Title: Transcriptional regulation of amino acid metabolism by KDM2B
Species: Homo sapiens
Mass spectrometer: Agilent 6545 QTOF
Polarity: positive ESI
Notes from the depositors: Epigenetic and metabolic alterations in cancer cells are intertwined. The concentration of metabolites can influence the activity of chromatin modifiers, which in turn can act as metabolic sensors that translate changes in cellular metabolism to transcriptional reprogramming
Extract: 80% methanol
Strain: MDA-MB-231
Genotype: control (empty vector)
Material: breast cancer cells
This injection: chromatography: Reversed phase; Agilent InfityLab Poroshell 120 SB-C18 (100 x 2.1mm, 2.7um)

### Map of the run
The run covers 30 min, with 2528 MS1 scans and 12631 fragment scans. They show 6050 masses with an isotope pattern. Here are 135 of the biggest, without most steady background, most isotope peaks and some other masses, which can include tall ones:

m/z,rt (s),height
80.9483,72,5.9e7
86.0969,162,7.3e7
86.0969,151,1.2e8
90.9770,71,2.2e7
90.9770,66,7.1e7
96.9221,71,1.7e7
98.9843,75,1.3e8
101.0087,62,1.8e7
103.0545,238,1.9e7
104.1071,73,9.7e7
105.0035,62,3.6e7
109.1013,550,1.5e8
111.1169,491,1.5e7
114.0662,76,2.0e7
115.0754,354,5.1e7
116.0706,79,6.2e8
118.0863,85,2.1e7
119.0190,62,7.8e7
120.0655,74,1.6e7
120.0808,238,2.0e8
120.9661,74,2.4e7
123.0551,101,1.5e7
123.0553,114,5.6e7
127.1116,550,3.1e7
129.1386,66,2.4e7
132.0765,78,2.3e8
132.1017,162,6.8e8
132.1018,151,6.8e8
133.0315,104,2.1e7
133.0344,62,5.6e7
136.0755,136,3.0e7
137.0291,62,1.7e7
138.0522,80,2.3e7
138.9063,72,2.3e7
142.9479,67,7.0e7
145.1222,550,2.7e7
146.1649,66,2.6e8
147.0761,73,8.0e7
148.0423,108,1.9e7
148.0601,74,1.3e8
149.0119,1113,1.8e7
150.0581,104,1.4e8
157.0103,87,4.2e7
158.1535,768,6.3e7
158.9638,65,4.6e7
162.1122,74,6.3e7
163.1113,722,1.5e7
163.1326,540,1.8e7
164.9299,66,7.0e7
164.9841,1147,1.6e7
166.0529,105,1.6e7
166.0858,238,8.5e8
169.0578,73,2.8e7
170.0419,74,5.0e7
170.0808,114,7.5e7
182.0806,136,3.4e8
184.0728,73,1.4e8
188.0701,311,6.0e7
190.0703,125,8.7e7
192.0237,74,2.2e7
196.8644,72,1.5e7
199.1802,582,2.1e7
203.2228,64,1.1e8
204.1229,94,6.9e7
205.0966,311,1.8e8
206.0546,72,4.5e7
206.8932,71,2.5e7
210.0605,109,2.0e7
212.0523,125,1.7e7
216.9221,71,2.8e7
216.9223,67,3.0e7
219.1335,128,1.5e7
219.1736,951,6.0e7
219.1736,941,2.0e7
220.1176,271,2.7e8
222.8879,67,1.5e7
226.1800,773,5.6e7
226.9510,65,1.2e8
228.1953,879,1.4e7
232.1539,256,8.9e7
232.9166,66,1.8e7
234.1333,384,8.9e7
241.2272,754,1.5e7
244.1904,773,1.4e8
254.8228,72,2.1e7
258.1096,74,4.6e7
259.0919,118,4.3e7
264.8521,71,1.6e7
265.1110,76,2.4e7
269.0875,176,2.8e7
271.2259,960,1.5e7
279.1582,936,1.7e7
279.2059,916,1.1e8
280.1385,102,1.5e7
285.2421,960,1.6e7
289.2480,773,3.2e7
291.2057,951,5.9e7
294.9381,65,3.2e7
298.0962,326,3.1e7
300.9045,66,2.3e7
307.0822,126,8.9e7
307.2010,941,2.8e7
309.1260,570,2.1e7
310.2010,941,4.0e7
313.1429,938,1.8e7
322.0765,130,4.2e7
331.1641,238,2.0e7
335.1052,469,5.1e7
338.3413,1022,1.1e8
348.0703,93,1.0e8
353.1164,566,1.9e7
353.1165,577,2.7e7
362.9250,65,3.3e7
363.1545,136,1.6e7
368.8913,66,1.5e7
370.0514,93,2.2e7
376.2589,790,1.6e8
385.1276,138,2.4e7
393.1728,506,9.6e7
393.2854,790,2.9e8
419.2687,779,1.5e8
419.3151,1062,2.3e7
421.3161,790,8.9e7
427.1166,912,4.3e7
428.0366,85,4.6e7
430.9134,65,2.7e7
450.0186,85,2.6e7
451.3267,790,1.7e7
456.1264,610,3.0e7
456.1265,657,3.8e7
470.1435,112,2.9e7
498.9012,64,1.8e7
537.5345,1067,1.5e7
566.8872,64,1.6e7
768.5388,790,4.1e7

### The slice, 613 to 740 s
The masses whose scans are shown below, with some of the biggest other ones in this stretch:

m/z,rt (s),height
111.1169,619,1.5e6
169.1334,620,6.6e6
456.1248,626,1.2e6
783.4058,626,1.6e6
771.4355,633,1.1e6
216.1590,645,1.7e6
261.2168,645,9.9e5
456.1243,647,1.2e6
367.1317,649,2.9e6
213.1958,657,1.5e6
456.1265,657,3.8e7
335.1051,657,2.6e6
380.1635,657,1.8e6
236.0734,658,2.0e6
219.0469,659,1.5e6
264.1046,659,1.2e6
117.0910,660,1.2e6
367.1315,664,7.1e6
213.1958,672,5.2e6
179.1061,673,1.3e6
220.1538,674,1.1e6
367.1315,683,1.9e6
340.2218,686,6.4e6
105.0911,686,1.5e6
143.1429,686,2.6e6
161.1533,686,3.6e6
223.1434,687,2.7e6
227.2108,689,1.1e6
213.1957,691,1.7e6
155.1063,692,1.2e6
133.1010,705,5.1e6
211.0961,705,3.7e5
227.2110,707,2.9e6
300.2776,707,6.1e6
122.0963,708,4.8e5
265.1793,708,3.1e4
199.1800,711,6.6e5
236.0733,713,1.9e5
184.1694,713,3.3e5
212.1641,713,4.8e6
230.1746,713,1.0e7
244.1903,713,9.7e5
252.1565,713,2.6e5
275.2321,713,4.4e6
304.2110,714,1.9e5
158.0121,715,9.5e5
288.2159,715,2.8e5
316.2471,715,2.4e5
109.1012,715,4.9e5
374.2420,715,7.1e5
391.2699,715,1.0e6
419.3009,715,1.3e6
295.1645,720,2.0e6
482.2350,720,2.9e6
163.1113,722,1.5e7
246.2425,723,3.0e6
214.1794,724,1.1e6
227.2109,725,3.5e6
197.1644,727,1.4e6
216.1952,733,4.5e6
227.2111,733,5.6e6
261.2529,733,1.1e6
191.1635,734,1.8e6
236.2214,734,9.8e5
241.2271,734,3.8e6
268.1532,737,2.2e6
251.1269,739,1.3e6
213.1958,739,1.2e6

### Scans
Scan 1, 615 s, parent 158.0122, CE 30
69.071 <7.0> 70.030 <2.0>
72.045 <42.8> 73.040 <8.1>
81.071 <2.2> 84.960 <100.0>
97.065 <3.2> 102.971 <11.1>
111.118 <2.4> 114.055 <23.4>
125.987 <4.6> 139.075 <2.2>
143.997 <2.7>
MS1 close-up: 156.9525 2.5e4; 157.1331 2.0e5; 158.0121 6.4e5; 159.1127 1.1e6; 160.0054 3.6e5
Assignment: Unknown.

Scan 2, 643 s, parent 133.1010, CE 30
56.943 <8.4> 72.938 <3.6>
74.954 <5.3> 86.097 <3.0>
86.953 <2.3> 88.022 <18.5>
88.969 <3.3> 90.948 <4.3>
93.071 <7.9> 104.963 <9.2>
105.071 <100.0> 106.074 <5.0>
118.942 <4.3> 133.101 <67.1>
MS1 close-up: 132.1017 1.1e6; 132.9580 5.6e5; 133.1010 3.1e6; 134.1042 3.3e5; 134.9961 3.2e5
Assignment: The ion is C10H13+.
Peak formulas, by exact mass: 93.071 = C7H9+ loss of C3H4; 105.071 = C8H9+ loss of C2H4; 133.101 = precursor

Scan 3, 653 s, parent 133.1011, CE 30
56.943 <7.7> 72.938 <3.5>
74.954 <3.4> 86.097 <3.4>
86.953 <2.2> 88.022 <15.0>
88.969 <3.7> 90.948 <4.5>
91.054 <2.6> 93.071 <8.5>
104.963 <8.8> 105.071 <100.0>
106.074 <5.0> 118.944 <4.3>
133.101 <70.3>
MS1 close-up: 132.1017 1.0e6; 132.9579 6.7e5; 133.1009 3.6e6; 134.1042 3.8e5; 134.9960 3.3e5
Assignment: The ion is C10H13+.
Peak formulas, by exact mass: 93.071 = C7H9+ loss of C3H4; 105.071 = C8H9+ loss of C2H4; 133.101 = precursor

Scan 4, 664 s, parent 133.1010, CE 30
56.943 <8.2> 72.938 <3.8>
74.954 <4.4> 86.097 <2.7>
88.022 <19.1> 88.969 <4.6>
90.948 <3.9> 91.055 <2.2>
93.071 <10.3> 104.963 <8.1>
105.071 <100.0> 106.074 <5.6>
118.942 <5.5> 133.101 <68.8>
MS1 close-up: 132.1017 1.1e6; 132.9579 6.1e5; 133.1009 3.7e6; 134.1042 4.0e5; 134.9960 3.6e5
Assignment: The ion is C10H13+.
Peak formulas, by exact mass: 93.071 = C7H9+ loss of C3H4; 105.071 = C8H9+ loss of C2H4; 133.101 = precursor

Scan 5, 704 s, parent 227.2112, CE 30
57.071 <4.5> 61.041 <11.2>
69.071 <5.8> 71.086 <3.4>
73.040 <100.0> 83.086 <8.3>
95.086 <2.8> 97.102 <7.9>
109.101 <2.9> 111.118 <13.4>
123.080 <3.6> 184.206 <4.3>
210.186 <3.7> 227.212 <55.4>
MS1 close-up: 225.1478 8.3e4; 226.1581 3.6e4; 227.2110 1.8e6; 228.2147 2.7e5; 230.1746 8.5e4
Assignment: C13H27N2O+; most likely C13H26N2O as [M+H]+. No structure assigned.
Peak formulas, by exact mass: 57.071 = C4H9+; 69.071 = C5H9+; 73.040 = C2H5N2O+; 83.086 = C6H11+; 97.102 = C7H13+; 111.118 = C8H15+; 184.206 = C12H26N+ loss of HNCO; 227.212 = precursor

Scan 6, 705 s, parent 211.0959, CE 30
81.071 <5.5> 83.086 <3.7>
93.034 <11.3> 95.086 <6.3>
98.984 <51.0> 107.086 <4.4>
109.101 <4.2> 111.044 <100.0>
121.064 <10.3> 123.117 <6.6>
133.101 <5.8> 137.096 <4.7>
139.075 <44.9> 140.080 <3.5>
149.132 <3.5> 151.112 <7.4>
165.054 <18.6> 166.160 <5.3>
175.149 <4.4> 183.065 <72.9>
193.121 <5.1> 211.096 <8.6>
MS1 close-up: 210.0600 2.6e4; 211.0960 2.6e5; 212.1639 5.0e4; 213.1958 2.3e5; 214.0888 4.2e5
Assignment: C11H15O4+; most likely C11H14O4 as [M+H]+. No structure assigned. Class: Benzene and substituted derivatives.
Peak formulas, by exact mass: 81.071 = C6H9+; 93.034 = C6H5O+; 95.086 = C7H11+; 107.086 = C8H11+; 109.101 = C8H13+; 111.044 = C6H7O2+; 121.064 = C8H9O+ loss of C3H6O3; 123.117 = C9H15+ loss of C2O4; 133.101 = C10H13+ loss of CH2O4; 137.096 = C9H13O+ loss of C2H2O3; 139.075 = C8H11O2+ loss of C3H4O2; 165.054 = C9H9O3+ loss of C2H6O; 211.096 = precursor

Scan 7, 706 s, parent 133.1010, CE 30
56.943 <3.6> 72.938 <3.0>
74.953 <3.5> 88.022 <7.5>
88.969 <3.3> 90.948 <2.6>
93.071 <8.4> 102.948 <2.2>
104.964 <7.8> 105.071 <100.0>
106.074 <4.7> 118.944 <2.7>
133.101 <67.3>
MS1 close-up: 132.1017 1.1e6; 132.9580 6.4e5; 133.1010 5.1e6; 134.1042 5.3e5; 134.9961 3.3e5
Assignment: The ion is C10H13+.
Peak formulas, by exact mass: 93.071 = C7H9+ loss of C3H4; 105.071 = C8H9+ loss of C2H4; 133.101 = precursor

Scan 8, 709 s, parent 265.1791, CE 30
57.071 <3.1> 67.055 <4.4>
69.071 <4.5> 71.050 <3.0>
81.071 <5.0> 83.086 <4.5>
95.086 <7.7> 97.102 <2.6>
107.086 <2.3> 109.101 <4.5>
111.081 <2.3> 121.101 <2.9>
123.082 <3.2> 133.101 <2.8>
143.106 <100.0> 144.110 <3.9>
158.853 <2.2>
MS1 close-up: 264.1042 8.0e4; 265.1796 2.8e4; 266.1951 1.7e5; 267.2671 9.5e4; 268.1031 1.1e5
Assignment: C16H25O3+; most likely C16H24O3 as [M+H]+. No structure assigned.

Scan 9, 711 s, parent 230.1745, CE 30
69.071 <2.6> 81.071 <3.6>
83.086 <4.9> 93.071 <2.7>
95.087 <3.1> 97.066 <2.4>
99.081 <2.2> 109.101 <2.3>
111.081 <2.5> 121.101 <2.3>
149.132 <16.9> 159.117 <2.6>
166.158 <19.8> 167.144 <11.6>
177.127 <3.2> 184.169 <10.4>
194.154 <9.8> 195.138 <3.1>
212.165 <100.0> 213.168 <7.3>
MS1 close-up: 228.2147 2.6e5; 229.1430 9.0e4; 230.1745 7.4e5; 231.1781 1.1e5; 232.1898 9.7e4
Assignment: C12H24NO3+; most likely C12H23NO3 as [M+H]+. No structure assigned. Class: Fatty Acyls.
Structure candidates for C12H23NO3 [M+H]+, most likely first: 12-amino-12-oxododecanoic acid, NC(=O)CCCCCCCCCCC(=O)O (in silico) 0.21; none of these 0.79
Peak formulas, by exact mass: 83.086 = C6H11+; 149.132 = C11H17+; 167.144 = C11H19O+ loss of CH5NO2; 184.169 = C11H22NO+ loss of CH2O2; 212.165 = C12H22NO2+ loss of H2O

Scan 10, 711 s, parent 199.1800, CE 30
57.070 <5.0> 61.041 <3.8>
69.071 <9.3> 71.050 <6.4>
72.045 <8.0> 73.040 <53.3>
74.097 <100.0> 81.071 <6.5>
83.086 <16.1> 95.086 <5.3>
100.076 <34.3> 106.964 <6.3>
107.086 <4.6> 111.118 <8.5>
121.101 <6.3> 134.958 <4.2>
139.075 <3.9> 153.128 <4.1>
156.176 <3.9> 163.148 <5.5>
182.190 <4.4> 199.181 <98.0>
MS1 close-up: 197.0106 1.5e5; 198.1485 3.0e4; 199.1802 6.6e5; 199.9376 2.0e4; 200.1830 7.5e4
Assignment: C11H23N2O+; most likely C11H22N2O as [M+H]+. No structure assigned.
Structure candidates for C11H22N2O [M+H]+, most likely first: 3-cyclohexyl-1,1-diethylurea, CCN(CC)C(=O)NC1CCCCC1 0.10; none of these 0.90
Peak formulas, by exact mass: 57.070 = C4H9+; 69.071 = C5H9+; 71.050 = C4H7O+; 72.045 = C3H6NO+; 73.040 = C2H5N2O+; 74.097 = C4H12N+; 81.071 = C6H9+; 83.086 = C6H11+; 95.086 = C7H11+; 100.076 = C5H10NO+ loss of C6H13N; 107.086 = C8H11+; 111.118 = C8H15+ loss of C3H8N2O; 121.101 = C9H13+; 153.128 = C10H17O+ loss of CH6N2; 199.181 = precursor

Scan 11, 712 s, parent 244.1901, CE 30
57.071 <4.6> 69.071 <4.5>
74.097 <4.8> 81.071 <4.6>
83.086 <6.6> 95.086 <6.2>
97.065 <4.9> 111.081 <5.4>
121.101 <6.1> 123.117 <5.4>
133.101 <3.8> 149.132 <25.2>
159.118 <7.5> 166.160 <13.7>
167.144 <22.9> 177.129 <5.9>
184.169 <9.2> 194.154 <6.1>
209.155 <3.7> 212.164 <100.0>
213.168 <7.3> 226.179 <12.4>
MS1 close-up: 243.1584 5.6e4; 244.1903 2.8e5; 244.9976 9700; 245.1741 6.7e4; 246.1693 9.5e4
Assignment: C13H26NO3+; most likely C13H25NO3 as [M+H]+. No structure assigned. Class: Fatty Acyls.
Peak formulas, by exact mass: 57.071 = C4H9+; 69.071 = C5H9+; 74.097 = C4H12N+; 81.071 = C6H9+; 83.086 = C6H11+; 95.086 = C7H11+; 97.065 = C6H9O+; 111.081 = C7H11O+; 121.101 = C9H13+; 123.117 = C9H15+; 159.118 = C12H15+; 166.160 = C11H20N+ loss of C2H6O3; 167.144 = C11H19O+ loss of C2H7NO2; 177.129 = C12H17O+; 184.169 = C11H22NO+ loss of C2H4O2; 194.154 = C12H20NO+; 212.164 = C12H22NO2+ loss of CH4O

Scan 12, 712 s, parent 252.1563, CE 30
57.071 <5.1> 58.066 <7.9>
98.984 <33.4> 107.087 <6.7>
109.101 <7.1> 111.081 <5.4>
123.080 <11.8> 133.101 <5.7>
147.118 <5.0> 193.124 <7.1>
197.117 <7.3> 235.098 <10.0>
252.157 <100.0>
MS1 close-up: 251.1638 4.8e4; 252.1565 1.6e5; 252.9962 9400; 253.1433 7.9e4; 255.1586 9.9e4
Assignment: Appears at about the same time as scan 9, and the two masses fit one molecule, C12H23NO3, as [M+H]+ there and [M+Na]+ here. That would make the ion C12H23NNaO3+.
Peak formulas, by exact mass: 57.071 = C4H9+; 109.101 = C8H13+; 111.081 = C7H11O+; 123.080 = C8H11O+; 133.101 = C10H13+; 147.118 = C11H15+; 193.124 = C12H17O2+; 197.117 = C11H17O3+; 252.157 = precursor

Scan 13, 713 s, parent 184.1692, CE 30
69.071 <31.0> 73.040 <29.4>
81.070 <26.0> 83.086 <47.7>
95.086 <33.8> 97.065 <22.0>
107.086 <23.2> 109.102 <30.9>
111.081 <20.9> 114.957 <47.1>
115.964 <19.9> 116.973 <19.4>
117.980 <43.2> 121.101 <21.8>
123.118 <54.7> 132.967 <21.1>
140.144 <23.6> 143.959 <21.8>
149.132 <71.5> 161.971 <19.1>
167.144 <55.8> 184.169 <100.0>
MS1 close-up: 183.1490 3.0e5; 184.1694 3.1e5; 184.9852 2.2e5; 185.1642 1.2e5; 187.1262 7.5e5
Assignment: Elutes with scan 9, which has this ion among its fragments, so it may be a piece formed before the scan. Going by this scan only: C11H22NO+; most likely C11H21NO as [M+H]+. No structure assigned.
Peak formulas, by exact mass: 69.071 = C5H9+; 81.070 = C6H9+; 83.086 = C6H11+; 95.086 = C7H11+ loss of C4H11NO; 97.065 = C6H9O+ loss of C5H13N; 107.086 = C8H11+; 109.102 = C8H13+ loss of C3H9NO; 111.081 = C7H11O+ loss of C4H11N; 121.101 = C9H13+; 123.118 = C9H15+ loss of C2H7NO; 140.144 = C9H18N+ loss of C2H4O; 167.144 = C11H19O+ loss of NH3; 184.169 = precursor

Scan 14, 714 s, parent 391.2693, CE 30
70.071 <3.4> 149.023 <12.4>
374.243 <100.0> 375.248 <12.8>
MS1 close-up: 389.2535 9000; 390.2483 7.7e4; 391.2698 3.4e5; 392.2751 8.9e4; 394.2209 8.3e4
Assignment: Best ion formula, uncertain: C21H35N4O3+. This ion alone may not settle the call.

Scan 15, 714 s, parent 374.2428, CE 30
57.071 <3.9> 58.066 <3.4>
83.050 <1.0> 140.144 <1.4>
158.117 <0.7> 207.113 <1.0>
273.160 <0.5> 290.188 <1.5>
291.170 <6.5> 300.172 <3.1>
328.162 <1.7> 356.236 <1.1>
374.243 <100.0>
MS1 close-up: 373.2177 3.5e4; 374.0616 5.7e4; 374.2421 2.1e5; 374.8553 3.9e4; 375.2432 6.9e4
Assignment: Losses from the precursor: H2O to 356.236. Small ions: 140.144 C9H18N+, 83.050 C5H7O+.

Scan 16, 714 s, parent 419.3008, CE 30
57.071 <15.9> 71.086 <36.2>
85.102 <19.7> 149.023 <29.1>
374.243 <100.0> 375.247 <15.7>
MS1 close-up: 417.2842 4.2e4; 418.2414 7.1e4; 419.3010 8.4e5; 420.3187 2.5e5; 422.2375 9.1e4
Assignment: Small ions: 85.102 C6H13+, 71.086 C5H11+.

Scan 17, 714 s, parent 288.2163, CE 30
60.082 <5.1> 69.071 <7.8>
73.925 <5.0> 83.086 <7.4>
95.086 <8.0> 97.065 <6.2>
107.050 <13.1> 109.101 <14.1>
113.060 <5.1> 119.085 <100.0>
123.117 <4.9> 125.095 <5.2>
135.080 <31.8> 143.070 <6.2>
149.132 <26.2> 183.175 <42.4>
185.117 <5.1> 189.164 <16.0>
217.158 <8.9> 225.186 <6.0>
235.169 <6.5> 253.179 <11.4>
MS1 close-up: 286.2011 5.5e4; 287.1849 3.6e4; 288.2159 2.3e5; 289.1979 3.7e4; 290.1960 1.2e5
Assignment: C15H30NO4+; most likely C15H26O4 as [M+NH4]+. No structure assigned.
Peak formulas, by exact mass: 69.071 = C5H9+; 83.086 = C6H11+; 95.086 = C7H11+; 97.065 = C6H9O+; 107.050 = C7H7O+; 109.101 = C8H13+; 113.060 = C6H9O2+; 119.085 = C9H11+; 123.117 = C9H15+; 135.080 = C9H11O+; 143.070 = C7H11O3+; 183.175 = C12H23O+; 189.164 = C14H21+; 225.186 = C14H25O2+ loss of CH5NO2; 235.169 = C15H23O2+ loss of 2 H2O + NH3

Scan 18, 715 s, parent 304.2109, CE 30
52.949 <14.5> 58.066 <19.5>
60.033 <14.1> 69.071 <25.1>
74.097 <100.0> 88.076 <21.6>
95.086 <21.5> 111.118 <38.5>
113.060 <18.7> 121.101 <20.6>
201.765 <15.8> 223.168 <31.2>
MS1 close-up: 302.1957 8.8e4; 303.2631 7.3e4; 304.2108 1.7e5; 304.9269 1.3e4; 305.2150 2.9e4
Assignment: Best ion formula, uncertain: C15H30NO5+.
Peak formulas, by exact mass: 69.071 = C5H9+; 95.086 = C7H11+; 111.118 = C8H15+; 113.060 = C6H9O2+; 121.101 = C9H13+

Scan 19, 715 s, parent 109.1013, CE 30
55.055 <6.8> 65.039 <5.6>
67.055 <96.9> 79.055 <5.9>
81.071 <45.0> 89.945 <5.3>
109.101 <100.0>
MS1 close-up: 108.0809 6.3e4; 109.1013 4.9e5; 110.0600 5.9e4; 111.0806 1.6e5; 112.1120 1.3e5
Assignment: The ion is C8H13+.
Peak formulas, by exact mass: 55.055 = C4H7+ loss of C4H6; 65.039 = C5H5+ loss of C3H8; 67.055 = C5H7+ loss of C3H6; 79.055 = C6H7+ loss of C2H6; 81.071 = C6H9+ loss of C2H4; 109.101 = precursor

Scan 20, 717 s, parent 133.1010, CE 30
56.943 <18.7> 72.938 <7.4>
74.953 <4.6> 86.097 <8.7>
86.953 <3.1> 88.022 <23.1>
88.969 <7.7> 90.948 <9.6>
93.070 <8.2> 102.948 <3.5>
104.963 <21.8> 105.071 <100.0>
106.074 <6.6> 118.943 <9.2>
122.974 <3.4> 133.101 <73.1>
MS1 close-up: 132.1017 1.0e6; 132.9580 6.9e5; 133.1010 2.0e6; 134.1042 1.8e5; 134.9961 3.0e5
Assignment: The ion is C10H13+.
Peak formulas, by exact mass: 93.070 = C7H9+ loss of C3H4; 105.071 = C8H9+ loss of C2H4; 133.101 = precursor

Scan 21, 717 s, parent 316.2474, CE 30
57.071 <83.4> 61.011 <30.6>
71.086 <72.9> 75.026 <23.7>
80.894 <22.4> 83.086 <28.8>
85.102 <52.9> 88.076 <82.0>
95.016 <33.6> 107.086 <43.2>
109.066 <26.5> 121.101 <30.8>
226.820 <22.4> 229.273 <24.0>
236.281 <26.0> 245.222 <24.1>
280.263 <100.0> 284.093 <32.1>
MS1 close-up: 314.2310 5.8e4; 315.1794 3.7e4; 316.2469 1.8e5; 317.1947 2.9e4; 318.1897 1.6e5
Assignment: Best ion formula, uncertain: C17H34NO4+.
Peak formulas, by exact mass: 57.071 = C4H9+; 71.086 = C5H11+; 83.086 = C6H11+; 85.102 = C6H13+; 88.076 = C4H10NO+; 107.086 = C8H11+; 109.066 = C7H9O+; 121.101 = C9H13+

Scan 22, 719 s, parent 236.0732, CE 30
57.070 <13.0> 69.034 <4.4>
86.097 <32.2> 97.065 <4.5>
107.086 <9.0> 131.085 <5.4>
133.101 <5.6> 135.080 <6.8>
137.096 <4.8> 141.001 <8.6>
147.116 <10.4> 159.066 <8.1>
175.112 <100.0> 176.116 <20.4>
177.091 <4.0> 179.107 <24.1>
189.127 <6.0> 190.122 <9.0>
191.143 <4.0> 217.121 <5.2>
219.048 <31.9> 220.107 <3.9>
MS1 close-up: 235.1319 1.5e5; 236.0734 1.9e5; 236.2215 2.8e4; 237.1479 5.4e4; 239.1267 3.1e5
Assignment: The ion is C12H14NO2S+. This ion alone may not settle the call.

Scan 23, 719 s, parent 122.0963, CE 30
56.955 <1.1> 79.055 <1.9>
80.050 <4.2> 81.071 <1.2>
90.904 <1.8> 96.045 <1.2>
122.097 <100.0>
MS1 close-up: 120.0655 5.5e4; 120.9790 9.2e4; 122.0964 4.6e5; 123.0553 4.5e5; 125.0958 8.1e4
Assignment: [M+H]+ of C8H11N; best candidate, uncertain: 2,4,6-Trimethylpyridine, Cc1cc(C)nc(C)c1.
Structure candidates for C8H11N [M+H]+, most likely first: 2,4,6-Trimethylpyridine, Cc1cc(C)nc(C)c1 0.57; 2,3,6-trimethylpyridine, Cc1ccc(C)c(C)n1 0.03; none of these 0.40
Peak formulas, by exact mass: 79.055 = C6H7+ loss of C2H5N; 80.050 = C5H6N+ loss of C3H6; 81.071 = C6H9+ loss of C2H3N; 122.097 = precursor

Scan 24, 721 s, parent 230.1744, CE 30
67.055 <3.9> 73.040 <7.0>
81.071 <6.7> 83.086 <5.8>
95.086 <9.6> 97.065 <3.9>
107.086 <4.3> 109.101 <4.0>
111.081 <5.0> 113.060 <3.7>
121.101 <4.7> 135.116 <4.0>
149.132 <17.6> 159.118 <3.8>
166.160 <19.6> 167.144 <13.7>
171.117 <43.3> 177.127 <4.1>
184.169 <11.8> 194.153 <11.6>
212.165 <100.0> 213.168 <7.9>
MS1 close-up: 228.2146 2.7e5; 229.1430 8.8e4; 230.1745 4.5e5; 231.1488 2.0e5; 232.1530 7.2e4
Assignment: The ion is C12H24NO3+.
Peak formulas, by exact mass: 81.071 = C6H9+; 83.086 = C6H11+; 95.086 = C7H11+; 107.086 = C8H11+; 109.101 = C8H13+; 111.081 = C7H11O+; 121.101 = C9H13+; 149.132 = C11H17+; 166.160 = C11H20N+ loss of CH2O2 + H2O; 167.144 = C11H19O+ loss of CH5NO2; 212.165 = C12H22NO2+ loss of H2O

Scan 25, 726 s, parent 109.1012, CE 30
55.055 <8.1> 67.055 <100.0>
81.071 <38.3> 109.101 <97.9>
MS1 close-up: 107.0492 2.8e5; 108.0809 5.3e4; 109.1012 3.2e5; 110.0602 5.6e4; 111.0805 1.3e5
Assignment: The ion is C8H13+.
Peak formulas, by exact mass: 55.055 = C4H7+ loss of C4H6; 67.055 = C5H7+ loss of C3H6; 81.071 = C6H9+ loss of C2H4; 109.101 = precursor

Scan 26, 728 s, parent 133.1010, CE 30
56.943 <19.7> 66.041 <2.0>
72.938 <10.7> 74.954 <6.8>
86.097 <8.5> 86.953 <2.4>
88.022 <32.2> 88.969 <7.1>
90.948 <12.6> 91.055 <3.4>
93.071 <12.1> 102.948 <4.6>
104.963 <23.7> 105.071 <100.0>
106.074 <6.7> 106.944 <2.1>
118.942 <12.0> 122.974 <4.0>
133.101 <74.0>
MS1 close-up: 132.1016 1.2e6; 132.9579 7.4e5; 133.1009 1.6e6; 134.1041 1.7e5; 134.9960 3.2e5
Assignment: The ion is C10H13+.
Peak formulas, by exact mass: 93.071 = C7H9+ loss of C3H4; 105.071 = C8H9+ loss of C2H4; 133.101 = precursor

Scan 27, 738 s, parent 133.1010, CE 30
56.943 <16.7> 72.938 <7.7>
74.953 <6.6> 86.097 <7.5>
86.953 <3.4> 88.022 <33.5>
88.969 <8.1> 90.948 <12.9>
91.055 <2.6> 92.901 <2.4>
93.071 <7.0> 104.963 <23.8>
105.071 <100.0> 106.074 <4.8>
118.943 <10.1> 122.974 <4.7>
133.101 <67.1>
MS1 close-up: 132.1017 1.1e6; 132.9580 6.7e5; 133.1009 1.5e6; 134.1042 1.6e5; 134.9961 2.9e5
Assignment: The ion is C10H13+.
Peak formulas, by exact mass: 93.071 = C7H9+ loss of C3H4; 105.071 = C8H9+ loss of C2H4; 133.101 = precursor

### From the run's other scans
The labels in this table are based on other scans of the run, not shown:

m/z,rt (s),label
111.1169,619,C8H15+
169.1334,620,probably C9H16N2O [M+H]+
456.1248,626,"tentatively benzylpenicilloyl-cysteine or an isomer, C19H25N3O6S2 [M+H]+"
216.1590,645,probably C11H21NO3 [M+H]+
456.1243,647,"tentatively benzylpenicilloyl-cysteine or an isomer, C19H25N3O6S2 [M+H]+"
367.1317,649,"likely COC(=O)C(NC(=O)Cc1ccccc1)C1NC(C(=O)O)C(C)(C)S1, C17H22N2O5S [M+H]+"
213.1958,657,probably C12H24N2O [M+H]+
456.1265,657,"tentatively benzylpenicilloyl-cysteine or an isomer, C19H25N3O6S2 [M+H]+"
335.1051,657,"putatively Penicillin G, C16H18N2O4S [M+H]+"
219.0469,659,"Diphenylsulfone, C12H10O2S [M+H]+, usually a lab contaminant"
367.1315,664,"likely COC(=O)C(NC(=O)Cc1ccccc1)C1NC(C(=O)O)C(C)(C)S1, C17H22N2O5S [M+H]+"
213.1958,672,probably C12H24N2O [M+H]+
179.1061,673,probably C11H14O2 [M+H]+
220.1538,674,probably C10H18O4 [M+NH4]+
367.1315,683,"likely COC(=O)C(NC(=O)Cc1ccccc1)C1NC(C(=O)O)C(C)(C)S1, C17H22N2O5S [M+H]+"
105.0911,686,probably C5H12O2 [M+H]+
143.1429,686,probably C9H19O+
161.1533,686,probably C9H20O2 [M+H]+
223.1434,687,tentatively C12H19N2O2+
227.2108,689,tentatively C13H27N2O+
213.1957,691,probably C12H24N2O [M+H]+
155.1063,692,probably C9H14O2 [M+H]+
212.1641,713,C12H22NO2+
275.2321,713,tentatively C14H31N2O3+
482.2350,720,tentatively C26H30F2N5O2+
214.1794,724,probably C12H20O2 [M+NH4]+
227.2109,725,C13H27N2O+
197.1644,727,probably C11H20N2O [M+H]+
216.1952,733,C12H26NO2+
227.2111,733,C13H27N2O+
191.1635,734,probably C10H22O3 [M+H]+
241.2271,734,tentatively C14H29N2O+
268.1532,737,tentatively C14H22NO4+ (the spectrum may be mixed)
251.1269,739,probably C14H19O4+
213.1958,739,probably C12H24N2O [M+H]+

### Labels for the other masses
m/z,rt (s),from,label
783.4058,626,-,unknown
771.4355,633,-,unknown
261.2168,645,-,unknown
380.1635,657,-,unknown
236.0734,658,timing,"probably [M+NH4]+ of the molecule that gives 219.0469 (Diphenylsulfone), usually a lab contaminant"
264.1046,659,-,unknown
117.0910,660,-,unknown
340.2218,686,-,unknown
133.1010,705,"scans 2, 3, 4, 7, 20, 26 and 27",C10H13+
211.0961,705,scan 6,probably C11H14O4 [M+H]+
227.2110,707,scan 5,probably C13H26N2O [M+H]+
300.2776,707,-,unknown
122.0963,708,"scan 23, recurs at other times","tentatively 2,4,6-Trimethylpyridine, C8H11N [M+H]+, usually a lab contaminant (perhaps background, or a peak's tail)"
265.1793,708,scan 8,probably C16H24O3 [M+H]+
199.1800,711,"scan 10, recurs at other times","probably C11H22N2O [M+H]+ (perhaps background, or a peak's tail)"
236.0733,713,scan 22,probably C12H14NO2S+
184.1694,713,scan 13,probably C11H21NO [M+H]+
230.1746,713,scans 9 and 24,probably C12H23NO3 [M+H]+
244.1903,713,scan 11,probably C13H25NO3 [M+H]+
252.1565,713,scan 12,probably C12H23NNaO3+
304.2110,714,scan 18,tentatively C15H30NO5+
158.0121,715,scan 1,unknown
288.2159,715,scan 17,probably C15H26O4 [M+NH4]+
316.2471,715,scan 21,tentatively C17H34NO4+
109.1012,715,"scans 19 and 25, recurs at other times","C8H13+ (perhaps background, or a peak's tail)"
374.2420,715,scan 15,unknown
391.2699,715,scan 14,tentatively C21H35N4O3+
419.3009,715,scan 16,unknown
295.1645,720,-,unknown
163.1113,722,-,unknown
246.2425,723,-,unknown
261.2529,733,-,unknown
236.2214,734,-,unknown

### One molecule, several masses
- At 659 s, 2 masses probably come from one molecule, Diphenylsulfone (C12H10O2S), usually a lab contaminant: 219.0469 [M+H]+ and 236.0734 [M+NH4]+.